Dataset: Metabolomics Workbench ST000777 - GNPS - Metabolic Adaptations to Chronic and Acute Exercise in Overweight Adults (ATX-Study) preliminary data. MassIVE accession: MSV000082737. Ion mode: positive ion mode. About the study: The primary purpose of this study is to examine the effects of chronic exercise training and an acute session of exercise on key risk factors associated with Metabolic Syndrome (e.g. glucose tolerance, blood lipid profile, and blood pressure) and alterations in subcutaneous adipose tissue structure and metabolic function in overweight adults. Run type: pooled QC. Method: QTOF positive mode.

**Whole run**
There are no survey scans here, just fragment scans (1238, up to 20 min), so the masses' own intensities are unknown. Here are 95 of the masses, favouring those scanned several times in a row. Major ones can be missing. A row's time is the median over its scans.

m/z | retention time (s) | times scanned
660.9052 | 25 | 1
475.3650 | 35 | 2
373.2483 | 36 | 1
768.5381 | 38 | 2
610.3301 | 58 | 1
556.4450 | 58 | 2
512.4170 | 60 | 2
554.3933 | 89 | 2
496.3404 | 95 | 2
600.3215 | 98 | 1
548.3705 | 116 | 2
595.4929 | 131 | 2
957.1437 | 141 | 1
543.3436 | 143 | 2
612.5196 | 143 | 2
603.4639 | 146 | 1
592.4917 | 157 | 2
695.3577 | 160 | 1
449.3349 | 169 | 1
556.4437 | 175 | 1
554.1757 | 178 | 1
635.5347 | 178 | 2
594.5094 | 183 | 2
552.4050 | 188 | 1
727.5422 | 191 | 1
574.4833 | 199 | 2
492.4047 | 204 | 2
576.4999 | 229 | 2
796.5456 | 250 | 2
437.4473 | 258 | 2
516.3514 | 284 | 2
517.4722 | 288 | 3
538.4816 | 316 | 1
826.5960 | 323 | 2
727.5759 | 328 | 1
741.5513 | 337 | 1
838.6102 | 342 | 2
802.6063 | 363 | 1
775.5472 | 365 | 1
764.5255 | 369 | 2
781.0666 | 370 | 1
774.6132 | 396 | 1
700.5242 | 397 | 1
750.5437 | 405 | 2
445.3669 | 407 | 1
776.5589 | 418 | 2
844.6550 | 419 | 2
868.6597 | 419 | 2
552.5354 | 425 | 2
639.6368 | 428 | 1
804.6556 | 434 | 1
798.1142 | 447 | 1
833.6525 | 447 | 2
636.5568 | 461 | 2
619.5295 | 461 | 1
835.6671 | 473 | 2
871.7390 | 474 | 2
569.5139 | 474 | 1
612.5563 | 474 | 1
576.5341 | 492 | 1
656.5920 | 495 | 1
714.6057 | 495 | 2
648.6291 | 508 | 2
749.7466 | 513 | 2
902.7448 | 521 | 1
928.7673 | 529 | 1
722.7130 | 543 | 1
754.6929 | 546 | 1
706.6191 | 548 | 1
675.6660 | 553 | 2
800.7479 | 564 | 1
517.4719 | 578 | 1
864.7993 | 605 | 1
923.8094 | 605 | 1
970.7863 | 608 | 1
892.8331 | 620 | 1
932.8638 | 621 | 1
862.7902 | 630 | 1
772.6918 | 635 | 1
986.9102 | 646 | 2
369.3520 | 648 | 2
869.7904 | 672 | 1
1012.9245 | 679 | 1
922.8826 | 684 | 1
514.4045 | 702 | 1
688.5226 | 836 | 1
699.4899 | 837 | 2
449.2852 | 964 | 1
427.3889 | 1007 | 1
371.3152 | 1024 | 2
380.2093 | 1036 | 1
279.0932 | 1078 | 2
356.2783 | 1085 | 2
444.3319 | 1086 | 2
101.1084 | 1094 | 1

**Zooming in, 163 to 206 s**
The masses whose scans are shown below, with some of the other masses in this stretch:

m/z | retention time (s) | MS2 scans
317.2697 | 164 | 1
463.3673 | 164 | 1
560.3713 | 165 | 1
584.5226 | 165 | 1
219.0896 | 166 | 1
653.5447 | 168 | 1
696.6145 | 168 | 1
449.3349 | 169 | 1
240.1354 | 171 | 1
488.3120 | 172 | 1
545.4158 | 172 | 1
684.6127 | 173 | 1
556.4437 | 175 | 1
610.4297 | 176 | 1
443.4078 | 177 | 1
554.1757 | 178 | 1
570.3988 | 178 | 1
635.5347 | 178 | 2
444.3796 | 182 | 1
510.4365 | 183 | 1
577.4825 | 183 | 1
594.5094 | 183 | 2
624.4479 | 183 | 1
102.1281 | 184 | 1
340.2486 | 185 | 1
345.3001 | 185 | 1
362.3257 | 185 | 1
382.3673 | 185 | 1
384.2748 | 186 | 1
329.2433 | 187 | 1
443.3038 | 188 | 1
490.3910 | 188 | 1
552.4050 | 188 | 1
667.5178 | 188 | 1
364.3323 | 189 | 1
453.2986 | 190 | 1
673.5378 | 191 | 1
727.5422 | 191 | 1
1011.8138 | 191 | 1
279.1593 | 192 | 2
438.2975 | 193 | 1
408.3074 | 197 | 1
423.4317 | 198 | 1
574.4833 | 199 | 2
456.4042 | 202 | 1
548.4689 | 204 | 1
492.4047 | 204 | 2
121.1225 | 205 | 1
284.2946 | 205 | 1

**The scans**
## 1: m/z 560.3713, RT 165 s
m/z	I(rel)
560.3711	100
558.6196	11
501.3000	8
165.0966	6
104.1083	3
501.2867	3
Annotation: Precursor loses C3H9N to 501.3000. Small ions: 104.1083 C5H14NO+. Formula: undetermined. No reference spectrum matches.

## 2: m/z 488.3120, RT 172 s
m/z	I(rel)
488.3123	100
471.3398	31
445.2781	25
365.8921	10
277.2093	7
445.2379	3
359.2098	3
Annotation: Best ion formula, uncertain: C23H48NNaO6P+.

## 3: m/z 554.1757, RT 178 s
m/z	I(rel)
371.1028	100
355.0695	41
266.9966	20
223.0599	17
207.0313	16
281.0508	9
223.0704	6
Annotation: Likely siloxane background ion. (p = 0.95)

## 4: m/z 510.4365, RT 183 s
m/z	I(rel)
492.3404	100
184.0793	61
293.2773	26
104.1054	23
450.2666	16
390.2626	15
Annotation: The ion is C27H60NO7+. This scan alone may not settle the call.

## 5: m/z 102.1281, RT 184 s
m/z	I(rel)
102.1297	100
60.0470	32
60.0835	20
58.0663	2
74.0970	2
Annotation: Best ion formula, uncertain: C6H16N+.

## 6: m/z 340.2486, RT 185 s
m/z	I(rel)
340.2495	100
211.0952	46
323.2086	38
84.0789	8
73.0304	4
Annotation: Best ion formula, uncertain: C19H34NO4+. This scan alone may not settle the call.

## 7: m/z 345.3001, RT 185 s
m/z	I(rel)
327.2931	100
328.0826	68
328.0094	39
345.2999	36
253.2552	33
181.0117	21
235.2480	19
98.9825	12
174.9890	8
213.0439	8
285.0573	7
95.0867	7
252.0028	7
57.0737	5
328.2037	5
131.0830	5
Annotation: Best ion formula, uncertain: C20H41O4+. This scan alone may not settle the call.

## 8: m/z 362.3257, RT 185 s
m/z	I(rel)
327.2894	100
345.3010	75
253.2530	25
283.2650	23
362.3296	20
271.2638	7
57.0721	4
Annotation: Likely the lipid MG 17:0 (C20H40O4, [M+NH4]+). (p = 0.82).
Peaks:
- 253.2530 C17H33O+
- 271.2638 C17H35O2+ (C3H9NO2 lost)
- 283.2650 C18H35O2+
- 327.2894 C20H39O3+ (H2O + NH3 lost)
- 345.3010 C20H41O4+ (NH3 lost)
- 362.3296 C20H44NO4+ (precursor)

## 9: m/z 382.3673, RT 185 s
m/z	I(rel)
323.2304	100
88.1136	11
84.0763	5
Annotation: Best ion formula, uncertain: C24H48NO2+.

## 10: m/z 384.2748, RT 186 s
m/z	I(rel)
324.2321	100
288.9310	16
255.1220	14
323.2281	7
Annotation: Tentative formulas, best first: C21H38NO5+, score 0.34. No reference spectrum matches.

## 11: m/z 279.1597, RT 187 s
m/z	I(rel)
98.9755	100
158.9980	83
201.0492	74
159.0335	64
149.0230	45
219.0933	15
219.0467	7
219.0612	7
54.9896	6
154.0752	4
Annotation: Reads as calcium adduct ion (CaC10H27N2O4+). (p = 0.73)

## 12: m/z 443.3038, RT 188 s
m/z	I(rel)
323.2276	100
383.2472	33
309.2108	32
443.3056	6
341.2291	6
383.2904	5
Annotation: Tentative formulas, best first: C30H39N2O+, score 0.18. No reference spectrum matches.

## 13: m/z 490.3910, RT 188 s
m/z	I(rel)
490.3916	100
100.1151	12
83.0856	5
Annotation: Best ion formula, uncertain: C30H52NO4+. This scan alone may not settle the call.

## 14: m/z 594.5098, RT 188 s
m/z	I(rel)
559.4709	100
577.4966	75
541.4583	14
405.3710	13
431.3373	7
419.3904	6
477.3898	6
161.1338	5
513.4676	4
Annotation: Best ion formula, uncertain: C36H68NO5+.

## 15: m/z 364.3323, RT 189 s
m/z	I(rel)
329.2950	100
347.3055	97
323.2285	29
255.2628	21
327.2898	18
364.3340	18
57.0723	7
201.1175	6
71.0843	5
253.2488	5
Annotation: Best ion formula, uncertain: C20H44NO4+. The selected precursor is its M+2 isotope peak. (p = 0.61)

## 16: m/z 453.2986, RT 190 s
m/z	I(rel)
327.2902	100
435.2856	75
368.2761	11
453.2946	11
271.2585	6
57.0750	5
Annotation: Likely formula C22H45O7P ([M+H]+, ion C22H46O7P+). This scan alone may not settle the call. (p = 0.76).
Peaks:
- 327.2902 C20H39O3+
- 453.2946 C22H46O7P+ (precursor)
Candidates for C22H45O7P [M+H]+, with the chance of each:
- CCCCCCCCCCCCCCCCC(=O)OCC(O)COP(=O)(OC)OC (in silico): 11%
- other: 89%

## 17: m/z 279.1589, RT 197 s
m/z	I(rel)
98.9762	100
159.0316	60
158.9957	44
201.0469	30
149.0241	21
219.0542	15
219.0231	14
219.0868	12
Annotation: Reads as calcium adduct ion (CaC10H27N2O4+). (p = 0.73)

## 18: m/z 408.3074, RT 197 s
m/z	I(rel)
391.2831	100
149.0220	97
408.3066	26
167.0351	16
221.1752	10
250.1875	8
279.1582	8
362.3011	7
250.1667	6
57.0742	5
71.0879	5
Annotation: Precursor loses NH3 to 391.2831. Tentative formulas, best first: C22H43NNaO4+, score 0.13. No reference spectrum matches.

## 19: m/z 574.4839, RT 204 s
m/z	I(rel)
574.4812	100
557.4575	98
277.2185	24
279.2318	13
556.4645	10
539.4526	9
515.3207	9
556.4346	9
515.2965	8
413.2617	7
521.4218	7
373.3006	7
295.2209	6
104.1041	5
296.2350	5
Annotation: Precursor loses NH3 to 557.4575. Tentative formulas, best first: C36H64NO4+, score 0.79. If right, neutral C36H60O4, [M+NH4]+. Assuming C36H64NO4+: fragment formulas: 557.4575 C36H61O4+, 279.2318 C18H31O2+, 277.2185 C18H29O2+. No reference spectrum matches.

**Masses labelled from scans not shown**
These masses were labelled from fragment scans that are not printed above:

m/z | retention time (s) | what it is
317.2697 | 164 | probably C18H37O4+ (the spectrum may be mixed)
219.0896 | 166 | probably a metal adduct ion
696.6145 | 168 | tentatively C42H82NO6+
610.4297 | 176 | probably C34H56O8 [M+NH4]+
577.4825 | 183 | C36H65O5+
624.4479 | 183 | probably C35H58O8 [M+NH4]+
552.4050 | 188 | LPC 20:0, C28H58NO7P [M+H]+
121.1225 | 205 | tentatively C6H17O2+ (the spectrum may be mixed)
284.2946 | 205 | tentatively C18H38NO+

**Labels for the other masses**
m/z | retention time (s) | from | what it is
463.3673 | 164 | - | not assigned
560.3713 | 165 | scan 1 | not assigned
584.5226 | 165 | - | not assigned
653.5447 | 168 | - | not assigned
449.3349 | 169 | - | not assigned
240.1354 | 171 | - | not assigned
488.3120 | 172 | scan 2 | tentatively C23H48NNaO6P+
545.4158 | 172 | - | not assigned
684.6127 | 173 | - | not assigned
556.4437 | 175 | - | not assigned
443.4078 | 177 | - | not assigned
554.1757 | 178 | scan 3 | probably a siloxane background ion
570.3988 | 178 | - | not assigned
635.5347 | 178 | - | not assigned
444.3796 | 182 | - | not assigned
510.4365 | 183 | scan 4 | probably C27H60NO7+
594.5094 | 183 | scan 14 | tentatively C36H68NO5+
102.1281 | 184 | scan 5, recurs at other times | tentatively C6H16N+ (perhaps background, or a peak's tail)
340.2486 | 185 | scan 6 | tentatively C19H34NO4+
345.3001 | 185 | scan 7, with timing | probably [M+H]+ of the molecule that gives 362.3257 (likely MG 17:0)
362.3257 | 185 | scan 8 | likely MG 17:0, C20H40O4 [M+NH4]+
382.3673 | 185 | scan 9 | tentatively C24H48NO2+
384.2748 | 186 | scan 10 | not assigned
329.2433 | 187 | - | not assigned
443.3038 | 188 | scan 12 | not assigned
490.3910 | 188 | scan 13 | tentatively C30H52NO4+
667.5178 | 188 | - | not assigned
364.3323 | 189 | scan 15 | perhaps an isotope peak of C20H44NO4+
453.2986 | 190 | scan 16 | probably C22H45O7P [M+H]+
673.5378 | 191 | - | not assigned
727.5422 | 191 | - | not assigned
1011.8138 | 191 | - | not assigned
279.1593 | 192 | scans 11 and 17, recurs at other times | probably a calcium adduct ion (perhaps background, or a peak's tail)
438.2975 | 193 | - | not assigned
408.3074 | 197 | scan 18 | not assigned
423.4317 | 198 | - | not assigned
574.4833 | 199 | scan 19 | not assigned
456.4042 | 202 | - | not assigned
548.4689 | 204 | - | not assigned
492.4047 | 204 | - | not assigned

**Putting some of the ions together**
- At 185 s, 2 masses probably come from one molecule, likely MG 17:0 (C20H40O4): 362.3257 [M+NH4]+ and 345.3001 [M+H]+.